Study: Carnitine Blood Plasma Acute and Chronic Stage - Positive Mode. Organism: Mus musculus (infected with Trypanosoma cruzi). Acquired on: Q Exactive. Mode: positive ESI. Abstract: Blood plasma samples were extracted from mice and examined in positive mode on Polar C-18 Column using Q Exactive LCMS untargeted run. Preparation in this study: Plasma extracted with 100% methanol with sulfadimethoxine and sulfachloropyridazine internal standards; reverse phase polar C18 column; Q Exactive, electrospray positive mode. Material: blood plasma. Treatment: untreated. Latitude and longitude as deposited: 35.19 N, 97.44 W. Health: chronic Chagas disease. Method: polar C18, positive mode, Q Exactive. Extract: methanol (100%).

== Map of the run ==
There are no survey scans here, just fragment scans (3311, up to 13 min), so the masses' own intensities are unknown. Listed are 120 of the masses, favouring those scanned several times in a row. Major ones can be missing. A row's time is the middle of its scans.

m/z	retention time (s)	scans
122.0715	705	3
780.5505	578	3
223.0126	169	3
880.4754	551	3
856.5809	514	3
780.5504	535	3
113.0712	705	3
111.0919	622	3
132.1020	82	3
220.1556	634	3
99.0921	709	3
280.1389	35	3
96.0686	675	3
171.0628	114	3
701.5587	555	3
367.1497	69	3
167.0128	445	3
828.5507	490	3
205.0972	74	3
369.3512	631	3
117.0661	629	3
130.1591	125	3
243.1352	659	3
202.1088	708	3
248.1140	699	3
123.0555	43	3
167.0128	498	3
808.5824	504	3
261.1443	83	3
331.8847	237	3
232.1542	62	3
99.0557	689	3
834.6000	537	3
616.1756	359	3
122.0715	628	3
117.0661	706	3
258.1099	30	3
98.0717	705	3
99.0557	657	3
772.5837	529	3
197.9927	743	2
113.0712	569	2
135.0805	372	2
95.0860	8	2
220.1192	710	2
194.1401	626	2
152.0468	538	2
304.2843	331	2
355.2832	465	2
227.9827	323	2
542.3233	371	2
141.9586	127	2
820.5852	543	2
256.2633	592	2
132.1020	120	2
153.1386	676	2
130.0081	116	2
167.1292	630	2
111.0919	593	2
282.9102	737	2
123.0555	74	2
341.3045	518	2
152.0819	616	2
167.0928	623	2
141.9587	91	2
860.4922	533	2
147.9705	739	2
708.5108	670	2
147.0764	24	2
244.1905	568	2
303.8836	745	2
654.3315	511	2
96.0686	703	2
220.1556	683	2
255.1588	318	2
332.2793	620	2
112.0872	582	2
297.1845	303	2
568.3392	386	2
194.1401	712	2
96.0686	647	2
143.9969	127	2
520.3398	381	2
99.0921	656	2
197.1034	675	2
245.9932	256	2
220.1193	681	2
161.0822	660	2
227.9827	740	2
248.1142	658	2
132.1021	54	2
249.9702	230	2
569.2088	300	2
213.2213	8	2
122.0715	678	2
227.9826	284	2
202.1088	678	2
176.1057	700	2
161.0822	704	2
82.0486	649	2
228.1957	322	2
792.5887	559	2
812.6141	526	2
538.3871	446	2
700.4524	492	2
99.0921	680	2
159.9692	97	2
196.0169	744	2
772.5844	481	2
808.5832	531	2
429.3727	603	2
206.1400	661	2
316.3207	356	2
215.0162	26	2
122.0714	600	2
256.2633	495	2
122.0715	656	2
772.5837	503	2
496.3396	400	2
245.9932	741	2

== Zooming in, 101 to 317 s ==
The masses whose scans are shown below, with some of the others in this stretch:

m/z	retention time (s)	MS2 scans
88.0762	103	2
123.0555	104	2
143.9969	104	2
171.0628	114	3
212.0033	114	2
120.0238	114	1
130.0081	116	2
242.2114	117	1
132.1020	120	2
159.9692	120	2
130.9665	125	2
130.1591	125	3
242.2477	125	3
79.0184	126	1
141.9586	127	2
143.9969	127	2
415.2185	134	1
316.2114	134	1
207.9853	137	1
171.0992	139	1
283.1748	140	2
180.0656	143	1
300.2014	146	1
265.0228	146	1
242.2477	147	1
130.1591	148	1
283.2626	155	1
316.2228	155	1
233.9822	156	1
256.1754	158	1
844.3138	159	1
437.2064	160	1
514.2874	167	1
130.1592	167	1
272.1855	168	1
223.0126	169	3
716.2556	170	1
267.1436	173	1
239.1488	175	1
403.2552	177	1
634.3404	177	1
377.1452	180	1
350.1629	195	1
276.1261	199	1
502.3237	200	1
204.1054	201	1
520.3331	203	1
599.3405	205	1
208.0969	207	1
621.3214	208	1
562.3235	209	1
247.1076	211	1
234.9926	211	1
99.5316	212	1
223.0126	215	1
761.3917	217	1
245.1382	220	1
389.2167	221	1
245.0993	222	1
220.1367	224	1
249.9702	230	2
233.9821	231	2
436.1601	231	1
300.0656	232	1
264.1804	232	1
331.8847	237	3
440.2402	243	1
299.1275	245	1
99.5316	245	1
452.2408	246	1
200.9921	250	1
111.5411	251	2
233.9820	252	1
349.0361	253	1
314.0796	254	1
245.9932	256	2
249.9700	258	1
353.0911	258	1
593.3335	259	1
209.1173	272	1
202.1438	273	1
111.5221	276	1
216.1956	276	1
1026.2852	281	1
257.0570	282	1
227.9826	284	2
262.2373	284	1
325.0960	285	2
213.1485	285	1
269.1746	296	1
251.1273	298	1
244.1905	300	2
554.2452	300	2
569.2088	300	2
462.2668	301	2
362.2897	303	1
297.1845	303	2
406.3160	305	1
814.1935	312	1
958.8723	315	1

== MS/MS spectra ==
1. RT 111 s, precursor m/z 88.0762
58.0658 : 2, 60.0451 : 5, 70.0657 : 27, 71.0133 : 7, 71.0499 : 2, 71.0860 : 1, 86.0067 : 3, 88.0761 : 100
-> C4H10NO+; most likely C4H9NO as [M+H]+. No structure assigned.
Possible structures for C4H9NO [M+H]+ (probability):
- 2-(1-Aziridinyl)ethanol, OCCN1CC1 (0.09)
- pyrrolidin-3-ol, OC1CCNC1 (0.04)
- not listed (0.87)

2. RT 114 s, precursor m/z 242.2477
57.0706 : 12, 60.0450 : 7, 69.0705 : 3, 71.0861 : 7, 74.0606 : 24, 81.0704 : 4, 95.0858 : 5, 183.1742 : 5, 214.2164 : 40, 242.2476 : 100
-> C15H32NO+; most likely C15H31NO as [M+H]+. No structure assigned.

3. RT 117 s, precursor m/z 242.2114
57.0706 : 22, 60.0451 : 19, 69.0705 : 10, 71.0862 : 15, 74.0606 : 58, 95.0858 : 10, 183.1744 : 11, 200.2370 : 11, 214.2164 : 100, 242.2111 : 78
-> Ion formula C14H28NO2+; adduct and structure open.

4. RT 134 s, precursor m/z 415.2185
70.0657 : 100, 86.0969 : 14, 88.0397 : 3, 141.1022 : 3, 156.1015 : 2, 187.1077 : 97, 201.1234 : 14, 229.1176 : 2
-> C18H31N4O7+; most likely C18H30N4O7 as [M+H]+. No structure assigned.

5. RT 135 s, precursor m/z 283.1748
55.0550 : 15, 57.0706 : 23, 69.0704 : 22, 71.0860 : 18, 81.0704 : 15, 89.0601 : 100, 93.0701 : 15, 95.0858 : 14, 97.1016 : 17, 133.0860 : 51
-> [M+H]+ of C12H26O7: Hexaethylene glycol, OCCOCCOCCOCCOCCOCCO.
Possible structures for C12H26O7 [M+H]+ (probability):
- Hexaethylene glycol, OCCOCCOCCOCCOCCOCCO (0.91)
- not listed (0.09)

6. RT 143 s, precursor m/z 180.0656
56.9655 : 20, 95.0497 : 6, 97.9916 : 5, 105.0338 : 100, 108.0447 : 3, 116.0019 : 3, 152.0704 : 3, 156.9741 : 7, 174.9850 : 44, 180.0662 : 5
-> Ion formula C9H10NO3+; adduct and structure open. Likely class: Benzene and substituted derivatives.

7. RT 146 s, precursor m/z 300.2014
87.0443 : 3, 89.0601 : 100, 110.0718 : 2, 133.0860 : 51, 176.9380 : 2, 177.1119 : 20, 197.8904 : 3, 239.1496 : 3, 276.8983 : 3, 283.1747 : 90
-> [M+NH4]+ of C12H26O7: Hexaethylene glycol, OCCOCCOCCOCCOCCOCCO. Likely class: Organooxygen compounds.
Possible structures for C12H26O7 [M+NH4]+ (probability):
- Hexaethylene glycol, OCCOCCOCCOCCOCCOCCO (0.93)
- not listed (0.07)

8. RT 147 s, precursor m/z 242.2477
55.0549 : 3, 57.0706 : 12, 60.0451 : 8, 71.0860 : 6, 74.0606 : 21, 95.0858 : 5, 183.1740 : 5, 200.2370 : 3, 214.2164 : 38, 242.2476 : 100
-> C15H32NO+; most likely C15H31NO as [M+H]+. No structure assigned.

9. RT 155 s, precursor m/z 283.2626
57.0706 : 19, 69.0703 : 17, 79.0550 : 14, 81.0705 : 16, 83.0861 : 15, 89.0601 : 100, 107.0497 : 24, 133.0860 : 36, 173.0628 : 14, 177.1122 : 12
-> Ion formula C18H35O2+; adduct and structure open.

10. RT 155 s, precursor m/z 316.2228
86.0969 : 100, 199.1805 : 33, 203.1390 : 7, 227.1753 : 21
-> C15H30N3O4+; most likely C15H29N3O4 as [M+H]+. No structure assigned. Likely class: Polypeptides.
Possible structures for C15H29N3O4 [M+H]+ (probability):
- Ile-Ile-Ala, CCC(C)C(N)C(=O)NC(C(=O)NC(C)C(=O)O)C(C)CC (0.09)
- Leu-Leu-Ala, CC(C)CC(N)C(=O)NC(CC(C)C)C(=O)NC(C)C(=O)O (0.06)
- Ile-Leu-Ala, CCC(C)C(N)C(=O)NC(CC(C)C)C(=O)NC(C)C(=O)O (0.06)
- Leu-Ile-Ala, CCC(C)C(NC(=O)C(N)CC(C)C)C(=O)NC(C)C(=O)O (0.05)
- not listed (0.74)

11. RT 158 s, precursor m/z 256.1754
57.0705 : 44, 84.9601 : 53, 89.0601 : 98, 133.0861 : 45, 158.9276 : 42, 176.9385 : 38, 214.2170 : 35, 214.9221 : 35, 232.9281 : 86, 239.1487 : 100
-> Ion formula C10H26NO6+; adduct and structure open.

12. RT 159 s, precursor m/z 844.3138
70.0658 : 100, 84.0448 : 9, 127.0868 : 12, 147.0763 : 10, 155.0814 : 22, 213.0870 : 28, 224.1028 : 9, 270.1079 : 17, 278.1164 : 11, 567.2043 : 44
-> Best ion formula, uncertain: C33H50N9O15S+.

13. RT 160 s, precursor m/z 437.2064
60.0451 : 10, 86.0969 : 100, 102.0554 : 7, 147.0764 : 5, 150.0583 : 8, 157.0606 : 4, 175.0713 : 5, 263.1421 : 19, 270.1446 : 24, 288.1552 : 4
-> C17H33N4O7S+; most likely C17H32N4O7S as [M+H]+. No structure assigned. Likely class: Polypeptides.
Possible structures for C17H32N4O7S [M+H]+ (probability):
- CSCCC(NC(=O)C(CC(C)C)NC(=O)C(CO)NC(=O)C(N)CO)C(=O)O (in silico) (0.15)
- not listed (0.85)

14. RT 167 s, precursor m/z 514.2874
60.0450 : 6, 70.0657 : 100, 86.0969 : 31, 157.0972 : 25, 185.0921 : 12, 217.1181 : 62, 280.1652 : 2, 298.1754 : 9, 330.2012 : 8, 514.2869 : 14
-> C23H40N5O8+; most likely C23H39N5O8 as [M+H]+. No structure assigned. Likely class: Polypeptides.

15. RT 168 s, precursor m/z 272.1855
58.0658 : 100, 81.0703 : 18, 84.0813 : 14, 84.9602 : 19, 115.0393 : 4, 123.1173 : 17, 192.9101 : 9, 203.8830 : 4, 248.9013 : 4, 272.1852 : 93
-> C14H26NO4+; most likely C14H25NO4 as [M+H]+. No structure assigned.

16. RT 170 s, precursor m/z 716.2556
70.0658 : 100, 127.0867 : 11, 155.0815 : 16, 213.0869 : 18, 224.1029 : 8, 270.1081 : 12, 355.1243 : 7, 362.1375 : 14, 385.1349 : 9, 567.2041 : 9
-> C28H42N7O13S+; most likely C28H41N7O13S as [M+H]+. No structure assigned. Likely class: Polypeptides.
Possible structures for C28H41N7O13S [M+H]+ (probability):
- CSCCC(NC(=O)C(CC(=O)O)NC(=O)C1CCCN1C(=O)CNC(=O)C(CC(=O)O)NC(=O)C(C)NC(=O)C1CCC(=O)N1)C(=O)O (in silico) (0.14)
- not listed (0.86)

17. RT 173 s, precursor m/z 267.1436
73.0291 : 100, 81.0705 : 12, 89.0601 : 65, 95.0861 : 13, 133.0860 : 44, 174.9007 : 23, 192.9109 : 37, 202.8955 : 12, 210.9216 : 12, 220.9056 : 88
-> C11H23O7+; most likely C11H22O7 as [M+H]+. No structure assigned.
Possible structures for C11H22O7 [M+H]+ (probability):
- O=COCCOCCOCCOCCOCCO (in silico) (0.21)
- not listed (0.79)

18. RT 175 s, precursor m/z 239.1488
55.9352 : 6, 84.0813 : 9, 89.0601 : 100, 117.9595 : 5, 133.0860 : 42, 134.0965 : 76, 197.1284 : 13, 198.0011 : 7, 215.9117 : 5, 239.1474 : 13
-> [M+H]+ of C10H22O6: pentaethylene glycol, OCCOCCOCCOCCOCCO, or an isomer much like it. Likely class: Organooxygen compounds.
Possible structures for C10H22O6 [M+H]+ (probability):
- pentaethylene glycol, OCCOCCOCCOCCOCCO (0.44)
- not listed (0.56)

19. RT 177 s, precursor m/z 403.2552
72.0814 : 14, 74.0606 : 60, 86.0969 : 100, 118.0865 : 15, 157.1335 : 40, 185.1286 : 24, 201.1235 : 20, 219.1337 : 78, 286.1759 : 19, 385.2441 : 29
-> C18H35N4O6+; most likely C18H34N4O6 as [M+H]+. No structure assigned.

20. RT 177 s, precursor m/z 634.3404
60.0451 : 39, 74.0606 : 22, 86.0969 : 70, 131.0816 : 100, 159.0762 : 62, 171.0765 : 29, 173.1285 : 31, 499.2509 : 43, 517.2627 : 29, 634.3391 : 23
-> Fragments with one fitting formula: 171.0765 C7H11N2O3+, 159.0762 C6H11N2O3+, 131.0816 C5H11N2O2+, 86.0969 C5H12N+, 60.0451 C2H6NO+.

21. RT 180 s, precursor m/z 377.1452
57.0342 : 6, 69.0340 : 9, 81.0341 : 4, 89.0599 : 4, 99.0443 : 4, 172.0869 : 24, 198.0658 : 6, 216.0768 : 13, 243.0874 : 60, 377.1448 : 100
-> [M+H]+ of Riboflavin (C17H20N4O6); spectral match. Cc1cc2nc3c(=O)[nH]c(=O)nc-3n(CC(O)C(O)C(O)CO)c2cc1C. (Organoheterocyclic compounds > Pteridines and derivatives)

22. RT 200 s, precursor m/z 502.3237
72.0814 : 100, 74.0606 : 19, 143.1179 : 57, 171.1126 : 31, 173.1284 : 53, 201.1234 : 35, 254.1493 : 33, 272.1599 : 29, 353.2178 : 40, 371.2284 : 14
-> C23H44N5O7+; most likely C23H43N5O7 as [M+H]+. No structure assigned. Likely class: Polypeptides.

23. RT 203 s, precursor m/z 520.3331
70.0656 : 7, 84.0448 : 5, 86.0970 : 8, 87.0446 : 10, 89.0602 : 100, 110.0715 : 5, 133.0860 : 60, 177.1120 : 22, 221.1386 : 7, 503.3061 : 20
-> Ion formula C22H50NO12+; adduct and structure open. Likely class: Organooxygen compounds.

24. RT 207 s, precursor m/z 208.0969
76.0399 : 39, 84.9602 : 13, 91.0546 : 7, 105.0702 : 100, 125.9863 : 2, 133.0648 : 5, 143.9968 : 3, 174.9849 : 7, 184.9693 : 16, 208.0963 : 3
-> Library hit: Phenylpropionylglycine; C11H13NO3; [M+H]+; O=C(O)CNC(=O)CCc1ccccc1. Isomers are not excluded. Class: Organic acids and derivatives / Carboxylic acids and derivatives.

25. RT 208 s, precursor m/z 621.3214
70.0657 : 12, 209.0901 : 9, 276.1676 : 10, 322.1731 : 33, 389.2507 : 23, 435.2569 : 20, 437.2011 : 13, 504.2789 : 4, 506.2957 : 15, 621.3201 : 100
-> C27H46N6NaO9+; most likely C27H46N6O9 as [M+Na]+. No structure assigned. Likely class: Polypeptides.

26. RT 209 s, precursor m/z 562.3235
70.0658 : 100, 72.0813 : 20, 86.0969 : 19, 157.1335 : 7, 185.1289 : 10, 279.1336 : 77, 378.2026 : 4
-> Fragments with one fitting formula: 86.0969 C5H12N+, 72.0813 C4H10N+, 70.0658 C4H8N+. Often a marker: 86.0969 (leucine or isoleucine immonium), 70.0658 (proline immonium); isomers are possible.

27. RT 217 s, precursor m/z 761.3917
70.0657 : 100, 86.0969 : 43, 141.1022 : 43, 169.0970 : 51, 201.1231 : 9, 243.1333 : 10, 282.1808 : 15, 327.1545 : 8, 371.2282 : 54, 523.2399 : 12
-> Fragments with one fitting formula: 86.0969 C5H12N+, 70.0657 C4H8N+. Often a marker: 86.0969 (leucine or isoleucine immonium), 70.0657 (proline immonium); isomers are possible.

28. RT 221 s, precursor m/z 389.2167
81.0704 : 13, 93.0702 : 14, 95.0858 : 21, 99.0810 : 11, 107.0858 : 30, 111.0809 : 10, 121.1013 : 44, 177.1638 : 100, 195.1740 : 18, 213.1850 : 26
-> C19H33O8+; most likely C19H32O8 as [M+H]+. No structure assigned.

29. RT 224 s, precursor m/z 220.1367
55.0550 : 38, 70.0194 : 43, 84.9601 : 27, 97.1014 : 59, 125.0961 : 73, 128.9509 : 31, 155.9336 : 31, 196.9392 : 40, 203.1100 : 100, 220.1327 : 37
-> Best ion formula, uncertain: C10H22NO2S+.

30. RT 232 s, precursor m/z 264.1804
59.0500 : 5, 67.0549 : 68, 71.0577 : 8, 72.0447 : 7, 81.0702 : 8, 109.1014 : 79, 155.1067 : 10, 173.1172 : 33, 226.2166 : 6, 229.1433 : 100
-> Ion formula C12H26NO5+; adduct and structure open. Likely class: Glycerolipids.

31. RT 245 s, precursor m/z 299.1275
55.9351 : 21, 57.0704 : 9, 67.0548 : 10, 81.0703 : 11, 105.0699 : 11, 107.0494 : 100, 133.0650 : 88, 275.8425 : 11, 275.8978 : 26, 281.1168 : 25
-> [M+H]+ of C18H18O4; probably Enterolactone, O=C1OCC(Cc2cccc(O)c2)C1Cc1cccc(O)c1 or a near isomer.
Possible structures for C18H18O4 [M+H]+ (probability):
- Enterolactone, O=C1OCC(Cc2cccc(O)c2)C1Cc1cccc(O)c1 (0.24)
- 4,4-bis[(3-hydroxyphenyl)methyl]oxolan-2-one, O=C1CC(Cc2cccc(O)c2)(Cc2cccc(O)c2)CO1 (0.03)
- not listed (0.73)

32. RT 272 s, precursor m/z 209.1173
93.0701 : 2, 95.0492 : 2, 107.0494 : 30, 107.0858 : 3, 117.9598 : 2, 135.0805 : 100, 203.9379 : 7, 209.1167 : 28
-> Ion formula C12H17O3+; adduct and structure open.

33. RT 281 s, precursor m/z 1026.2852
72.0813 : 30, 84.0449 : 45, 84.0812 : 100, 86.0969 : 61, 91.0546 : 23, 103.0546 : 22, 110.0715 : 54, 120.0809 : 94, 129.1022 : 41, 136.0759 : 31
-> Fragments with one fitting formula: 120.0809 C8H10N+, 110.0715 C5H8N3+, 86.0969 C5H12N+, 84.0812 C5H10N+, 84.0449 C4H6NO+. Often a marker: 120.0809 (phenylalanine immonium), 110.0715 (histidine immonium), 86.0969 (leucine or isoleucine immonium); isomers are possible.

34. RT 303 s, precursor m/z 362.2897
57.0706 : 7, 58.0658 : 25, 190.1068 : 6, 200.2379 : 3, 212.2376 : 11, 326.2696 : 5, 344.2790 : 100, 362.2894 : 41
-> C19H40NO5+; most likely C19H39NO5 as [M+H]+. No structure assigned. Likely class: Organooxygen compounds.
Possible structures for C19H39NO5 [M+H]+ (probability):
- CCCCCCCCCCCCN(C)CC1(O)OCC(O)C(O)C1O (in silico) (0.04)
- CCCCCCCCCCCCCNC(C=O)C(O)C(O)C(O)CO (0.04)
- CCCCCCCCCCCCN(C)C1C(O)OC(CO)C(O)C1O (in silico) (0.03)
- not listed (0.89)

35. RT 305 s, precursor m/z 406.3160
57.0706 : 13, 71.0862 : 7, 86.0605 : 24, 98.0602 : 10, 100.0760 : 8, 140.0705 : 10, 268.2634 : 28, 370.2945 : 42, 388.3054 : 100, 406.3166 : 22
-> C21H44NO6+; most likely C21H43NO6 as [M+H]+. No structure assigned.

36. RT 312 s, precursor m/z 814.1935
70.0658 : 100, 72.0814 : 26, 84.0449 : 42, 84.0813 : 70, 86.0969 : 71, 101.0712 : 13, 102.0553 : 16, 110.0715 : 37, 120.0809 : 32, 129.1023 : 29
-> Fragments with one fitting formula: 110.0715 C5H8N3+, 86.0969 C5H12N+, 84.0813 C5H10N+, 84.0449 C4H6NO+, 70.0658 C4H8N+. Often a marker: 110.0715 (histidine immonium), 84.0813 (lysine or pipecolate immonium), 84.0449 (glutamate or glutamine fragment); isomers are possible.

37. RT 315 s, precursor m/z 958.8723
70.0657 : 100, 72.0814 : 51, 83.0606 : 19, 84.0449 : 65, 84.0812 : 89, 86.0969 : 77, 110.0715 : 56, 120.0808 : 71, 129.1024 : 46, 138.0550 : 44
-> Fragments with one fitting formula: 120.0808 C8H10N+, 86.0969 C5H12N+, 84.0812 C5H10N+, 84.0449 C4H6NO+, 70.0657 C4H8N+. Often a marker: 120.0808 (phenylalanine immonium), 86.0969 (leucine or isoleucine immonium), 84.0812 (lysine or pipecolate immonium); isomers are possible.

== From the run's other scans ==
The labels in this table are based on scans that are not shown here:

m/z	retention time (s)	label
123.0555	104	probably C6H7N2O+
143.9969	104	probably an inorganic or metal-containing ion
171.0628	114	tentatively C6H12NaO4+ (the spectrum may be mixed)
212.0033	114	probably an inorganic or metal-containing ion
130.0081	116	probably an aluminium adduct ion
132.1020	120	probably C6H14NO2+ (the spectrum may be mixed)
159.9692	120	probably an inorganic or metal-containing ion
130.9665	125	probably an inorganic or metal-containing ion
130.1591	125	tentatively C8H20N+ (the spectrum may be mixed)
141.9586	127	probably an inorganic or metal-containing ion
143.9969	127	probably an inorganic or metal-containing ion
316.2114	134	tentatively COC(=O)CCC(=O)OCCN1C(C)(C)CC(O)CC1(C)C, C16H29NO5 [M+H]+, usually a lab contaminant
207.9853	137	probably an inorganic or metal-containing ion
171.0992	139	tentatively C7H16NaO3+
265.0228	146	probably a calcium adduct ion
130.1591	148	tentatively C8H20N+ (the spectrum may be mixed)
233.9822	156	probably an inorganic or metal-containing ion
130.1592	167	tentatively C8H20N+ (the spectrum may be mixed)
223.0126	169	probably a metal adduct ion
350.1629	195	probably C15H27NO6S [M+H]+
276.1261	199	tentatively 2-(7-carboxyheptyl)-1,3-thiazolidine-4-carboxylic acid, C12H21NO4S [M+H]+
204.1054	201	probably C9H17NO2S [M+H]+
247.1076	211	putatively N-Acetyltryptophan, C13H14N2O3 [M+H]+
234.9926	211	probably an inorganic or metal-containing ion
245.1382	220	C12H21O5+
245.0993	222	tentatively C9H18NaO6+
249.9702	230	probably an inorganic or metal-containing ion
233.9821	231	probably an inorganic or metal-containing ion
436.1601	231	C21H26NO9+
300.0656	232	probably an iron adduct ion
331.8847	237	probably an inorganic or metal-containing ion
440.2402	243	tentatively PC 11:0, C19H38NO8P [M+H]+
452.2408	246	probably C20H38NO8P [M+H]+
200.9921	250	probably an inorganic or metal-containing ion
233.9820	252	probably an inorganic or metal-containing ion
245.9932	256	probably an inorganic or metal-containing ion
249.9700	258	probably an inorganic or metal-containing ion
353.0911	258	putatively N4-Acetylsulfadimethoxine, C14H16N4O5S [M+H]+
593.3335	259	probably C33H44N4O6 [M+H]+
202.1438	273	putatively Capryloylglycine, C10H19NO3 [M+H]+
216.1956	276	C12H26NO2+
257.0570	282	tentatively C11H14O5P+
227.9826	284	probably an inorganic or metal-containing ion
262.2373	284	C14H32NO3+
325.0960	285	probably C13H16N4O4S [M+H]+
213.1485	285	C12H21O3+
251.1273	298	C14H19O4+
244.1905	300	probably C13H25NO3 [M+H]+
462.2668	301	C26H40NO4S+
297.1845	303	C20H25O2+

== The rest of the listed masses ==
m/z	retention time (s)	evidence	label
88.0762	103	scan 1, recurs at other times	probably C4H9NO [M+H]+ (perhaps background, or a peak's tail)
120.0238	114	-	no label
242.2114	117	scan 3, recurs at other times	C14H28NO2+ (perhaps background, or a peak's tail)
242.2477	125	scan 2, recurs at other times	probably C15H31NO [M+H]+ (perhaps background, or a peak's tail)
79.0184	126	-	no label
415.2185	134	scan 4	probably C18H30N4O7 [M+H]+
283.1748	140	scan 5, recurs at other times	Hexaethylene glycol, C12H26O7 [M+H]+, usually a lab contaminant (perhaps background, or a peak's tail)
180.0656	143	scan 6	C9H10NO3+
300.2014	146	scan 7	Hexaethylene glycol, C12H26O7 [M+NH4]+, usually a lab contaminant
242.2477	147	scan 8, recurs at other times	probably C15H31NO [M+H]+ (perhaps background, or a peak's tail)
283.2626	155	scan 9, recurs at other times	C18H35O2+ (perhaps background, or a peak's tail)
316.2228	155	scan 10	probably C15H29N3O4 [M+H]+
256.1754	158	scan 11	C10H26NO6+, in a PEG-type series, so probably a contaminant
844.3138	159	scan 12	tentatively C33H50N9O15S+
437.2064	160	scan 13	probably C17H32N4O7S [M+H]+
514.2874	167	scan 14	probably C23H39N5O8 [M+H]+
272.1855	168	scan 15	probably C14H25NO4 [M+H]+
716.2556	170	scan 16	probably C28H41N7O13S [M+H]+
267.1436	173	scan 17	probably C11H22O7 [M+H]+
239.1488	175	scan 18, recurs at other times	pentaethylene glycol or an isomer, C10H22O6 [M+H]+, usually a lab contaminant (perhaps background, or a peak's tail)
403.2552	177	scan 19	probably C18H34N4O6 [M+H]+
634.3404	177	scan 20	no label
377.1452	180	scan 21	putatively Riboflavin, C17H20N4O6 [M+H]+
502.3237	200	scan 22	probably C23H43N5O7 [M+H]+
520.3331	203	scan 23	C22H50NO12+
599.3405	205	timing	probably [M+H]+ of the molecule that gives 621.3214 (C27H46N6O9)
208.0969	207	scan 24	putatively Phenylpropionylglycine, C11H13NO3 [M+H]+
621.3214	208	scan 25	probably C27H46N6O9 [M+Na]+
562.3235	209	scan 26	no label
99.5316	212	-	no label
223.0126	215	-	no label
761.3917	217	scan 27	no label
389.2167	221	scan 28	probably C19H32O8 [M+H]+
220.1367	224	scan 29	tentatively C10H22NO2S+
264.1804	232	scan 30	C12H26NO5+
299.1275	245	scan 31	likely Enterolactone or an isomer, C18H18O4 [M+H]+
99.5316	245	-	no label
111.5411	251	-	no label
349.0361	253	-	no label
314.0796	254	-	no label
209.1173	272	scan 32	C12H17O3+
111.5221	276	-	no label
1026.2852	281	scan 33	no label
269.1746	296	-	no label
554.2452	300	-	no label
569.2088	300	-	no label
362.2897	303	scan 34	probably C19H39NO5 [M+H]+
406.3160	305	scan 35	probably C21H43NO6 [M+H]+
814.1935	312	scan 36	no label
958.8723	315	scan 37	no label

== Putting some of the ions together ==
- At 208 s, 2 masses probably come from one molecule, C27H46N6O9: 621.3214 [M+Na]+ and 599.3405 [M+H]+.